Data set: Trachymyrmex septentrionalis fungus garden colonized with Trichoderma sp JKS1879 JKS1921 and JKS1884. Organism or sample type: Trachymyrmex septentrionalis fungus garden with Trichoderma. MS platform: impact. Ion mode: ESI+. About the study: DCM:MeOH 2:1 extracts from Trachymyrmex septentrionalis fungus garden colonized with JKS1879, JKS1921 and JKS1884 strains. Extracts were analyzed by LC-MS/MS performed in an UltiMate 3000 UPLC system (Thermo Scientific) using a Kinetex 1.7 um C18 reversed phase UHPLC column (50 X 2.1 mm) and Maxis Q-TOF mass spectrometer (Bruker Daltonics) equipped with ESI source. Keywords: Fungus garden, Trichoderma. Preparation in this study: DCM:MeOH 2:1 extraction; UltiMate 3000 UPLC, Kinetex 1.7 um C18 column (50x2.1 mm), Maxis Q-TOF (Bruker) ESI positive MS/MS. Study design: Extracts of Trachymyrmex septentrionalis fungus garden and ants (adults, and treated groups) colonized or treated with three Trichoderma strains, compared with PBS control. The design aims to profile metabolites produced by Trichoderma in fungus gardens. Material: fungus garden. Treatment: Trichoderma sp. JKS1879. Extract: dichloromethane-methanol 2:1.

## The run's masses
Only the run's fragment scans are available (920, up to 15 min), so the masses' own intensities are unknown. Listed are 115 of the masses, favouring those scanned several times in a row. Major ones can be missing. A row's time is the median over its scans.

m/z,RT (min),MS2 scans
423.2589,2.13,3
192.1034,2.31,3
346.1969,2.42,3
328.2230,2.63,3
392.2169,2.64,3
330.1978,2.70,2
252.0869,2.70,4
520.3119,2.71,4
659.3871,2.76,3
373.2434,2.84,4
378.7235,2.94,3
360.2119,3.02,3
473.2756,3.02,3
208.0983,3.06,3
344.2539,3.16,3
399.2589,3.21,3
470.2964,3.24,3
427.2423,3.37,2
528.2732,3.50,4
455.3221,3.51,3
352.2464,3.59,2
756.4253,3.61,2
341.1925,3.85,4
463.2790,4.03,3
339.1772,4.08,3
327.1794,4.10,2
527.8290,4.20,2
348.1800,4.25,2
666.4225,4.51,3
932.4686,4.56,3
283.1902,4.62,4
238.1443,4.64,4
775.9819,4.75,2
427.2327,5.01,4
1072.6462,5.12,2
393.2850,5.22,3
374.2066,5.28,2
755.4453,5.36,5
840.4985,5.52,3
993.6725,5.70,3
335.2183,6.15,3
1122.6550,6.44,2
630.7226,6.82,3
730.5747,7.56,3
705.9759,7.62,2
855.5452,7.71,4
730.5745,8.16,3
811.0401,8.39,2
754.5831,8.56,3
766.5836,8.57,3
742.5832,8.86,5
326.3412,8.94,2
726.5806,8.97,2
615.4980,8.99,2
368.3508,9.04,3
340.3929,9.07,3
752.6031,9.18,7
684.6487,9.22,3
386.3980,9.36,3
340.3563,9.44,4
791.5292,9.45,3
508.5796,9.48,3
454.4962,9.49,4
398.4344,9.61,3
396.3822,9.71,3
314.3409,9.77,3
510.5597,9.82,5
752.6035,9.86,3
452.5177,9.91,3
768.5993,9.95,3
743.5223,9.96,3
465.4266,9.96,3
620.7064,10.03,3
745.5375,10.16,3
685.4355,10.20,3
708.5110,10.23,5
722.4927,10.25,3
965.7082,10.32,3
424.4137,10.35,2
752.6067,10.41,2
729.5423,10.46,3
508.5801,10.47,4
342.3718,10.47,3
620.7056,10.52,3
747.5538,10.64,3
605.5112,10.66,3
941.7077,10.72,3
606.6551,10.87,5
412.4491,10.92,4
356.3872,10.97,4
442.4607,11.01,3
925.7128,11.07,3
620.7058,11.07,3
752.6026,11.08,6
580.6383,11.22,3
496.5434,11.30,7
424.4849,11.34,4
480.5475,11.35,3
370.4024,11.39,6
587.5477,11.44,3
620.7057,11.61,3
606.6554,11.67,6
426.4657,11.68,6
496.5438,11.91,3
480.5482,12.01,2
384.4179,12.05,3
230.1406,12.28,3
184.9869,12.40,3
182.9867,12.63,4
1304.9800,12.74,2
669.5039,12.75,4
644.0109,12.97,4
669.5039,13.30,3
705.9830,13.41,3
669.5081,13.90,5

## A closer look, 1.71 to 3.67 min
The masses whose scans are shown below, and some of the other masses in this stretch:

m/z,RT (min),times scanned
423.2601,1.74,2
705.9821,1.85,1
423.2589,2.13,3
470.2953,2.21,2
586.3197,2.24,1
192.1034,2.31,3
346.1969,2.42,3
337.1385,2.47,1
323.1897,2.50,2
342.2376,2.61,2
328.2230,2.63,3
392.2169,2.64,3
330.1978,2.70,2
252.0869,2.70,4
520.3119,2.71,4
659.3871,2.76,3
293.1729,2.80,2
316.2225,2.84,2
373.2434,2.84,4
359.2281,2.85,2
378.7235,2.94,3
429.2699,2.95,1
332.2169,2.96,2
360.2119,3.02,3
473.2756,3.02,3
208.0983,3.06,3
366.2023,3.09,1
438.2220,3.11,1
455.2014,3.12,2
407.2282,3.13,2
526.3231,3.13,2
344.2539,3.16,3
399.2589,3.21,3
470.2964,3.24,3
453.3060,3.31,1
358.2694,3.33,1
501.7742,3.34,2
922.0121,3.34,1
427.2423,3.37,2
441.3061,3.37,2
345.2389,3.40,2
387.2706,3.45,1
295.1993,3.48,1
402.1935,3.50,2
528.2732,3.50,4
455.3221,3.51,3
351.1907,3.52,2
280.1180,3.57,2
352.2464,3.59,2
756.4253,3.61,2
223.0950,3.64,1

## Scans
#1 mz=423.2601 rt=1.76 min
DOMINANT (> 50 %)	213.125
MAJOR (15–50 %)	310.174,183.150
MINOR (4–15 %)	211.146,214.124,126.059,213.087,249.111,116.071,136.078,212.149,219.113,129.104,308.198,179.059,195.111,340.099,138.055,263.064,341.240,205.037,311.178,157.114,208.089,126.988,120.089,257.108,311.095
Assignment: C21H35N4O5+; most likely C21H34N4O5 as [M+H]+. No structure assigned. Confidence 0.94. Likely class: Polypeptides.
Peaks:
308.198: C16H26N3O3+ (C5H9NO2 lost)
219.113: C12H15N2O2+
214.124: C14H16NO+
213.125: C10H17N2O3+
213.087: C9H13N2O4+
211.146: C11H19N2O2+
208.089: C13H10N3+
205.037: C8H5N4O3+
195.111: C5H15N4O4+
183.150: C10H19N2O+
138.055: C7H8NO2+
129.104: C6H13N2O+
116.071: C5H10NO2+
Possible structures for C21H34N4O5 [M+H]+ (probability):
CC(C)CC(N)C(=O)N1CCCC1C(=O)N1CCCC1C(=O)N1CCCC1C(=O)O (in silico) 0.10
CCC(C)C(N)C(=O)N1CCCC1C(=O)N1CCCC1C(=O)N1CCCC1C(=O)O (in silico) 0.09
not listed 0.81

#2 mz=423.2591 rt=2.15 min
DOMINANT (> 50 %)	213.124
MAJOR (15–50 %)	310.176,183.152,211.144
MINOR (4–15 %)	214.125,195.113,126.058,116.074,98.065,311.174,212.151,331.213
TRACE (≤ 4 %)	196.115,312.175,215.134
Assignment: C21H35N4O5+; most likely C21H34N4O5 as [M+H]+. No structure assigned. Confidence 0.95. Likely class: Polypeptides.
Peaks:
331.213: C18H27N4O2+ (C3H8O3 lost)
310.176: C15H24N3O4+ (C6H11NO lost)
213.124: C10H17N2O3+
211.144: C11H19N2O2+
195.113: C10H15N2O2+
183.152: C10H19N2O+
Possible structures for C21H34N4O5 [M+H]+ (probability):
CC(C)CC(N)C(=O)N1CCCC1C(=O)N1CCCC1C(=O)N1CCCC1C(=O)O (in silico) 0.12
CCC(C)C(N)C(=O)N1CCCC1C(=O)N1CCCC1C(=O)N1CCCC1C(=O)O (in silico) 0.09
not listed 0.79

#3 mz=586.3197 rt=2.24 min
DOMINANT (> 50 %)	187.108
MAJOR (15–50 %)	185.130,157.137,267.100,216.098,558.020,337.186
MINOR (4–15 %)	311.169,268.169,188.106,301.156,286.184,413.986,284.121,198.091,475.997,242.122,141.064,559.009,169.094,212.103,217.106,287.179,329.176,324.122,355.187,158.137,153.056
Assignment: C25H44N7O9+; most likely C25H43N7O9 as [M+H]+. No structure assigned. Confidence 0.85.
Peaks:
329.176: C20H25O4+
311.169: C9H23N6O6+
301.156: C17H21N2O3+
217.106: C6H13N6O3+
212.103: C9H14N3O3+
187.108: C8H15N2O3+
185.130: C9H17N2O2+
153.056: C8H9O3+

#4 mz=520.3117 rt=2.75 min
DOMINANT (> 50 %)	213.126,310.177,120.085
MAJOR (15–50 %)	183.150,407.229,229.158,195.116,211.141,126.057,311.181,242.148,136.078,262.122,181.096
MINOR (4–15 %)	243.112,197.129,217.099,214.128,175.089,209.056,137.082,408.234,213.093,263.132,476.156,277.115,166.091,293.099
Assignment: C26H42N5O6+; most likely C26H41N5O6 as [M+H]+. No structure assigned. Confidence 0.92. Likely class: Polypeptides. A better scan would help confirm this.
Peaks:
407.229: C20H31N4O5+ (C6H11NO lost)
310.177: C15H24N3O4+
277.115: C9H17N4O6+
242.148: C6H20N5O5+
229.158: C11H21N2O3+
217.099: C12H13N2O2+
213.126: C13H15N3+•
213.093: C14H13O2+
211.141: C6H19N4O4+
209.056: C9H9N2O4+
197.129: C10H17N2O2+
183.150: C10H19N2O+
175.089: C10H11N2O+
Possible structures for C26H41N5O6 [M+H]+ (probability):
CCC(C)C(N)C(=O)N1CCCC1C(=O)N1CCCC1C(=O)N1CCCC1C(=O)N1CCCC1C(=O)O (in silico) 0.11
CC(C)CC(N)C(=O)N1CCCC1C(=O)N1CCCC1C(=O)N1CCCC1C(=O)N1CCCC1C(=O)O (in silico) 0.07
not listed 0.82

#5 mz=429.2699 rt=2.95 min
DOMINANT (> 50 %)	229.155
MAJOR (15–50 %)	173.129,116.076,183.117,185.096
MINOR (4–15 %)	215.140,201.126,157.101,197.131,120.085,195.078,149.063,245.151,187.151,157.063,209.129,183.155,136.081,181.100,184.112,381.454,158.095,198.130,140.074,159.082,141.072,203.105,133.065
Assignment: C20H37N4O6+; most likely C20H36N4O6 as [M+H]+. No structure assigned. Confidence 0.97.
Peaks:
245.151: C11H21N2O4+ (C9H16N2O2 lost)
229.155: C11H21N2O3+
215.140: C10H19N2O3+
209.129: C11H17N2O2+
203.105: C8H15N2O4+
201.126: C9H17N2O3+
198.130: C14H16N+
197.131: C10H17N2O2+
195.078: C9H11N2O3+
185.096: C13H13O+
184.112: C13H14N+
183.117: C14H15+
173.129: C8H17N2O2+
159.082: C11H11O+
157.101: C12H13+
141.072: C11H9+
133.065: C9H9O+

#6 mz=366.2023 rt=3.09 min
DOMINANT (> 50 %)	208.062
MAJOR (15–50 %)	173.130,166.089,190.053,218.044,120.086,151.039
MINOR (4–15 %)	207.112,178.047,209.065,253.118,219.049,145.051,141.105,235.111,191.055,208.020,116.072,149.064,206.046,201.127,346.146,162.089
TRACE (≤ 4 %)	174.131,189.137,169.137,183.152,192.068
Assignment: C18H28N3O5+; most likely C18H27N3O5 as [M+H]+. No structure assigned. Confidence 0.93. Likely class: Polypeptides.
Peaks:
208.062: C10H10NO4+ (C8H18N2O lost)
206.046: C10H8NO4+ (C8H20N2O lost)
178.047: C4H8N3O5+ (C14H20 lost)
173.130: C8H17N2O2+ (C10H11NO3 lost)
162.089: C5H12N3O3+
151.039: C8H7O3+
145.051: C6H9O4+
116.072: C5H10NO2+
Possible structures for C18H27N3O5 [M+H]+ (probability):
Leu-Ser-Phe, CC(C)CC(N)C(=O)NC(CO)C(=O)NC(Cc1ccccc1)C(=O)O 0.05
Ser-Leu-Phe, CC(C)CC(NC(=O)C(N)CO)C(=O)NC(Cc1ccccc1)C(=O)O 0.04
Val-Thr-Phe, CC(C)C(N)C(=O)NC(C(=O)NC(Cc1ccccc1)C(=O)O)C(C)O 0.03
not listed 0.88

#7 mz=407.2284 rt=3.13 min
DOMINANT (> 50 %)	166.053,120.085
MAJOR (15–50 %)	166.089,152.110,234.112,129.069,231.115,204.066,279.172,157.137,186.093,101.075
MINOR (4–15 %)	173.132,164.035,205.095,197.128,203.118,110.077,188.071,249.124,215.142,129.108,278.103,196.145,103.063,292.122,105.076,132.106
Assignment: Tentative composition C20H31N4O5+. Confidence 0.51.
Peaks:
279.172: C15H23N2O3+ (C5H8N2O2 lost)
278.103: C14H16NO5+ (C6H15N3 lost)
249.124: C13H17N2O3+ (C7H14N2O2 lost)
231.115: C13H15N2O2+ (C7H16N2O3 lost)
205.095: C6H13N4O4+
204.066: C11H10NO3+
203.118: C12H15N2O+
197.128: C10H17N2O2+
196.145: C10H18N3O+
188.071: C11H10NO2+
186.093: C12H12NO+
173.132: C13H17+
166.053: C11H6N2+•
164.035: C8H6NO3+

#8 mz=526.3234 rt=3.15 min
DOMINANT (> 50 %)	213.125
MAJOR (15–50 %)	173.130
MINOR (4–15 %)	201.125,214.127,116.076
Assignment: Tentatively CCC(C)C(NC(=O)C(CO)NC(=O)C(N)CC(C)C)C(=O)N1CCCC1C(=O)N1CCCC1C(=O)O or a related isomer (C25H43N5O7, [M+H]+). Confidence 0.50. Likely class: Polypeptides.
Peaks:
213.125: C10H17N2O3+
201.125: C9H17N2O3+
173.130: C8H17N2O2+
Possible structures for C25H43N5O7 [M+H]+ (probability):
CCC(C)C(NC(=O)C(CO)NC(=O)C(N)CC(C)C)C(=O)N1CCCC1C(=O)N1CCCC1C(=O)O 0.10
not listed 0.90

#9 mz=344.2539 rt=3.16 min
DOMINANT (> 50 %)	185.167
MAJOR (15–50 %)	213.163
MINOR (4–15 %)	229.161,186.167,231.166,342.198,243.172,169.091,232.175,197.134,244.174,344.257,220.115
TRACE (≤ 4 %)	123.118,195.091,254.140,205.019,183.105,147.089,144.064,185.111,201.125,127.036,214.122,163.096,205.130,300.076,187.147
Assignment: Tentative composition C17H34N3O4+. Confidence 0.60.
Peaks:
344.257: C17H34N3O4+ (precursor)
243.172: C12H23N2O3+ (C5H11NO lost)
229.161: C16H21O+
197.134: C15H17+
185.167: C10H21N2O+ (C7H13NO3 lost)
Possible structures for C17H33N3O4 [M+H]+ (probability):
Val-Ile-Ile, CCC(C)C(NC(=O)C(NC(=O)C(N)C(C)C)C(C)CC)C(=O)O 0.06
Ile-Val-Leu, CCC(C)C(N)C(=O)NC(C(=O)NC(CC(C)C)C(=O)O)C(C)C 0.06
Ile-Val-Ile, CCC(C)C(N)C(=O)NC(C(=O)NC(C(=O)O)C(C)CC)C(C)C 0.06
Val-Ile-Leu, CCC(C)C(NC(=O)C(N)C(C)C)C(=O)NC(CC(C)C)C(=O)O 0.05
Leu-Val-Ile, CCC(C)C(NC(=O)C(NC(=O)C(N)CC(C)C)C(C)C)C(=O)O 0.03
not listed 0.74

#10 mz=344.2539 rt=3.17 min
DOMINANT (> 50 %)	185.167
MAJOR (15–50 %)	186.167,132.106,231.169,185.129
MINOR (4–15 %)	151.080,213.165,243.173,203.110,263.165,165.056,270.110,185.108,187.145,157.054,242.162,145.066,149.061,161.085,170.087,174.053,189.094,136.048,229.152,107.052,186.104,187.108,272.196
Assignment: Tentative composition C17H34N3O4+. Confidence 0.84.
Peaks:
243.173: C12H23N2O3+ (C5H11NO lost)
213.165: C16H21+
189.094: C12H13O2+
187.145: C9H19N2O2+ (C8H15NO2 lost)
187.108: C8H15N2O3+ (C9H19NO lost)
186.104: C11H12N3+
185.167: C10H21N2O+ (C7H13NO3 lost)
185.129: C9H17N2O2+ (C8H17NO2 lost)
185.108: C12H13N2+
174.053: C5H8N3O4+ (C12H26 lost)
165.056: C9H9O3+
149.061: C9H9O2+
145.066: C10H9O+
Possible structures for C17H33N3O4 [M+H]+ (probability):
Val-Ile-Ile, CCC(C)C(NC(=O)C(NC(=O)C(N)C(C)C)C(C)CC)C(=O)O 0.14
Ile-Val-Ile, CCC(C)C(N)C(=O)NC(C(=O)NC(C(=O)O)C(C)CC)C(C)C 0.09
Leu-Val-Leu, CC(C)CC(N)C(=O)NC(C(=O)NC(CC(C)C)C(=O)O)C(C)C 0.06
Ile-Val-Leu, CCC(C)C(N)C(=O)NC(C(=O)NC(CC(C)C)C(=O)O)C(C)C 0.06
Val-Ile-Leu, CCC(C)C(NC(=O)C(N)C(C)C)C(=O)NC(CC(C)C)C(=O)O 0.05
not listed 0.60

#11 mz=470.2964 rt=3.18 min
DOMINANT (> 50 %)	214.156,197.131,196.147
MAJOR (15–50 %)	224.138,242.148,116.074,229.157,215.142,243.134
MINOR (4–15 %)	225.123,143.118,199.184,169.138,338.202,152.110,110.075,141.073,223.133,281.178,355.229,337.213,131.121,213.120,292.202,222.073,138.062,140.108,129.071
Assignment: Tentative composition C22H40N5O6+. Confidence 0.69.
Peaks:
338.202: C19H24N5O+
337.213: C18H29N2O4+ (C4H11N3O2 lost)
292.202: C16H26N3O2+ (C6H14N2O4 lost)
281.178: C16H25O4+ (C6H15N5O2 lost)
242.148: C6H20N5O5+
229.157: C11H21N2O3+
222.073: C6H12N3O6+
215.142: C13H17N3+•
214.156: C10H20N3O2+
213.120: C5H17N4O5+
197.131: C10H17N2O2+
143.118: C7H15N2O+
140.108: C8H14NO+
129.071: C10H9+
Possible structures for C22H39N5O6 [M+H]+ (probability):
Gln-Leu-Leu-Pro, CC(C)CC(NC(=O)C(N)CCC(N)=O)C(=O)NC(CC(C)C)C(=O)N1CCCC1C(=O)O 0.17
not listed 0.83

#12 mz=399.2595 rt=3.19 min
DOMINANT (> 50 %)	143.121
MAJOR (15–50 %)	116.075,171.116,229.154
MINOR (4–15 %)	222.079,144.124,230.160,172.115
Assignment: C19H35N4O5+; most likely C19H34N4O5 as [M+H]+. No structure assigned. Much of the strong signal is not assigned to this ion.

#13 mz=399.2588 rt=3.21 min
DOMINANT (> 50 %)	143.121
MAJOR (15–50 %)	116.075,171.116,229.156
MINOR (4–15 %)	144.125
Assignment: C19H35N4O5+; most likely C19H34N4O5 as [M+H]+. No structure assigned. Much of the strong signal is not assigned to this ion.

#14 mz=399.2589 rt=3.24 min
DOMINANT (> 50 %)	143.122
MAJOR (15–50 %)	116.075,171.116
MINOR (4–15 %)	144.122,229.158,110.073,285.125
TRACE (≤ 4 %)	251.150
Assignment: C19H35N4O5+; most likely C19H34N4O5 as [M+H]+. No structure assigned. Much of the strong signal is not assigned to this ion.

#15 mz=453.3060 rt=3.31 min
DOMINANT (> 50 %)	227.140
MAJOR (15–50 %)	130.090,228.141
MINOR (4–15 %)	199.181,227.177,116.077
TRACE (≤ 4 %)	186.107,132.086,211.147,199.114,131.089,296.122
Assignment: Tentative composition C23H41N4O5+. Confidence 0.80.
Peaks:
227.177: C12H23N2O2+
227.140: C11H19N2O3+
199.181: C11H23N2O+

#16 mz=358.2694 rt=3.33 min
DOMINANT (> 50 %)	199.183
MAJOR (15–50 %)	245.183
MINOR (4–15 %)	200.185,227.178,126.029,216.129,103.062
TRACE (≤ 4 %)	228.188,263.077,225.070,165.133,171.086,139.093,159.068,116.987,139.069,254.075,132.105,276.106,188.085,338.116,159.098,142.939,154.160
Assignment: C18H36N3O4+; most likely C18H35N3O4 as [M+H]+. No structure assigned. Confidence 0.98.
Peaks:
227.178: C12H23N2O2+ (C6H13NO2 lost)
199.183: C11H23N2O+ (C7H13NO3 lost)

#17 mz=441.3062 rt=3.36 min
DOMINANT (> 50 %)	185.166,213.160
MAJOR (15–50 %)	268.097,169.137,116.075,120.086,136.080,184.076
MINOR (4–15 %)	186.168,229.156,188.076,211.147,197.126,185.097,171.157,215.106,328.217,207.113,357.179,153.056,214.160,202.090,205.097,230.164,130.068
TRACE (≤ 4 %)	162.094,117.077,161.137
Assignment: Tentative composition C22H41N4O5+. This spectrum alone may not be enough to confirm it. Confidence 0.62.
Peaks:
229.156: C11H21N2O3+
214.160: C15H20N+
213.160: C11H21N2O2+
207.113: C11H15N2O2+
197.126: C5H17N4O4+
185.166: C10H21N2O+
185.097: C13H13O+
153.056: C8H9O3+

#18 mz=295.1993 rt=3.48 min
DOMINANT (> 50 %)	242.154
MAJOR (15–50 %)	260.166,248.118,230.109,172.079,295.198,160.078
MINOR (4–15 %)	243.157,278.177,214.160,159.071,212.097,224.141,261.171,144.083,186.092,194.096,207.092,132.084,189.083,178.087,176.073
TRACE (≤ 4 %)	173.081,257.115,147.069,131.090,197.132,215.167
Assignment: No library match. Tentative formulas, best first: C16H27N2O3+, score 0.12. Neutral losses: H2O + NH3 to 260.166.

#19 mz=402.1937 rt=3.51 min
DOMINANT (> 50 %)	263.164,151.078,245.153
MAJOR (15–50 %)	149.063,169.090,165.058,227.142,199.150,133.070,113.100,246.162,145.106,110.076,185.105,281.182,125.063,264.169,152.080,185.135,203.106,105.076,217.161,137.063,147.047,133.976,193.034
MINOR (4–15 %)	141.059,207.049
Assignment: C19H32NO6S+; most likely C19H31NO6S as [M+H]+. No structure assigned. Confidence 0.78.
Peaks:
263.164: C16H23O3+ (C3H9NO3S lost)
246.162: C16H22O2+•
245.153: C16H21O2+
217.161: C15H21O+ (C4H11NO5S lost)
207.049: C11H11O2S+
199.150: C15H19+
193.034: C10H9O2S+
169.090: C12H11N+•
165.058: C12H7N+•
149.063: C6H13O2S+
145.106: C8H17S+
141.059: C10H7N+•
137.063: C5H13O2S+
133.070: C6H13OS+

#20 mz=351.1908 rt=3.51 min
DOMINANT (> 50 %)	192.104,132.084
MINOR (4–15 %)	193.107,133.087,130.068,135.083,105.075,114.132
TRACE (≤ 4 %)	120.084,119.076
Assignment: Tentative composition C18H27N2O5+. A better scan would help confirm this. Confidence 0.72.
Peaks:
192.104: C11H14NO2+ (C7H13NO3 lost)

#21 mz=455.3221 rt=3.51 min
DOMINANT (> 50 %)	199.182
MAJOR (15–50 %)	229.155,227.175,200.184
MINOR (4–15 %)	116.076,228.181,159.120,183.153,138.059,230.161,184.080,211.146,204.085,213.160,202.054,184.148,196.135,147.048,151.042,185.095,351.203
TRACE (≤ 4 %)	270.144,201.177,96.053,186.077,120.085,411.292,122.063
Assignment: Tentative composition C23H43N4O5+. Confidence 0.60.
Peaks:
229.155: C11H21N2O3+
227.175: C12H23N2O2+
213.160: C11H21N2O2+
211.146: C11H19N2O2+
199.182: C11H23N2O+
196.135: C11H18NO2+
Possible structures for C23H42N4O5 [M+H]+ (probability):
Ile-Ile-Ile-Pro, CCC(C)C(N)C(=O)NC(C(=O)NC(C(=O)N1CCCC1C(=O)O)C(C)CC)C(C)CC 0.20
CC(C)CC(N)C(=O)NC(CC(C)C)C(=O)NC(CC(C)C)C(=O)N1CCCC1C(=O)O 0.05
not listed 0.75

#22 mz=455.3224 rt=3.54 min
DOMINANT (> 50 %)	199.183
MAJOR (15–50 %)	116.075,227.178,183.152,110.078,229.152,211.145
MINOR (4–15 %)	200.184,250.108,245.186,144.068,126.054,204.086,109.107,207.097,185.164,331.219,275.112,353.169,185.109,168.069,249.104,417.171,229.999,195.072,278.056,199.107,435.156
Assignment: Tentative composition C23H43N4O5+. Confidence 0.58.
Peaks:
250.108: C13H16NO4+
249.104: C16H13N2O+
245.186: C12H25N2O3+
227.178: C12H23N2O2+
211.145: C11H19N2O2+
199.183: C11H23N2O+
199.107: C9H15N2O3+
185.109: C12H13N2+
144.068: C9H8N2+•
126.054: C4H6N4O+•
Possible structures for C23H42N4O5 [M+H]+ (probability):
Ile-Ile-Ile-Pro, CCC(C)C(N)C(=O)NC(C(=O)NC(C(=O)N1CCCC1C(=O)O)C(C)CC)C(C)CC 0.15
CC(C)CC(N)C(=O)NC(CC(C)C)C(=O)NC(CC(C)C)C(=O)N1CCCC1C(=O)O 0.04
not listed 0.81

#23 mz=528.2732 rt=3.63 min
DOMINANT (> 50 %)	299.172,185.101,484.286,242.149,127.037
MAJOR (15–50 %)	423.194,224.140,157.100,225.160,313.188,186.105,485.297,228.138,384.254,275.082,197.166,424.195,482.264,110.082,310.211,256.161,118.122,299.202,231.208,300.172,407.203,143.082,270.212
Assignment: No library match. No confident formula. Neutral losses: CO2 to 484.286. Low-mass fragments fit 143.082 C6H11N2O2+.

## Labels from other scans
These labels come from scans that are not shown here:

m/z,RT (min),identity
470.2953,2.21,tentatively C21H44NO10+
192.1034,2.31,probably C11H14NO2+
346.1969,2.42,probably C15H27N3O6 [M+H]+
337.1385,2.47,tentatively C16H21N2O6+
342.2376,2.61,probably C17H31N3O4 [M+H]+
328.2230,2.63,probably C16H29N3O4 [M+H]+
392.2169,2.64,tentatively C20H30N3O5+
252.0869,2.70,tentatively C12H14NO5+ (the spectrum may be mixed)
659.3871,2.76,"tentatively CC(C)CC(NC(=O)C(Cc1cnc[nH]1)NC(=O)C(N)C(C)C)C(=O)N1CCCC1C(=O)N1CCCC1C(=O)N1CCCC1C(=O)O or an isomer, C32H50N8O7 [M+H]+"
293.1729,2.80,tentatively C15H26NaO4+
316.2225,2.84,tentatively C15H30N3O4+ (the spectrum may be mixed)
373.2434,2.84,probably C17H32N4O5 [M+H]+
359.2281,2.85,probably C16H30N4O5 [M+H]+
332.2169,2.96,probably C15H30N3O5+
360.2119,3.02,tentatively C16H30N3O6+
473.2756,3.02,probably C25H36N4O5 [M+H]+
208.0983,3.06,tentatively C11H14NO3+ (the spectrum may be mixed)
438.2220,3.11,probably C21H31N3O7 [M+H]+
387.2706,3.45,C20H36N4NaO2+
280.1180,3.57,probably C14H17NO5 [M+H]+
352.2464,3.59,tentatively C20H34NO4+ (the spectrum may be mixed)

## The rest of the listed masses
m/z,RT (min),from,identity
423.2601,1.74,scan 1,probably C21H34N4O5 [M+H]+
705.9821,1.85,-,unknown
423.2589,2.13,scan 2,probably C21H34N4O5 [M+H]+
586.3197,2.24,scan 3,probably C25H43N7O9 [M+H]+
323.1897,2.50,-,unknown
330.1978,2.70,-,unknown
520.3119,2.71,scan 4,probably C26H41N5O6 [M+H]+
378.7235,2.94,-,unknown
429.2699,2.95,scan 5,probably C20H36N4O6 [M+H]+
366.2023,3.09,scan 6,probably C18H27N3O5 [M+H]+
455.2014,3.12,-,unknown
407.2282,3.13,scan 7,tentatively C20H31N4O5+
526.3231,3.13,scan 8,"tentatively CCC(C)C(NC(=O)C(CO)NC(=O)C(N)CC(C)C)C(=O)N1CCCC1C(=O)N1CCCC1C(=O)O or an isomer, C25H43N5O7 [M+H]+"
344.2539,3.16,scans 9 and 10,tentatively C17H34N3O4+
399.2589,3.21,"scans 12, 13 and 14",probably C19H34N4O5 [M+H]+ (the spectrum may be mixed)
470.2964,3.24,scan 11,tentatively C22H40N5O6+
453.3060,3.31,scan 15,tentatively C23H41N4O5+
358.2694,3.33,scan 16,probably C18H35N3O4 [M+H]+
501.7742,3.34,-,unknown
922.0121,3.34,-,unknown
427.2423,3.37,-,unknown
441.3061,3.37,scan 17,tentatively C22H41N4O5+
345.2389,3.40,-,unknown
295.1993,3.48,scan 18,unknown
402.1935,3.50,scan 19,probably C19H31NO6S [M+H]+
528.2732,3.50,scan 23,unknown
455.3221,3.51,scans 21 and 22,tentatively C23H43N4O5+
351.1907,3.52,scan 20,tentatively C18H27N2O5+
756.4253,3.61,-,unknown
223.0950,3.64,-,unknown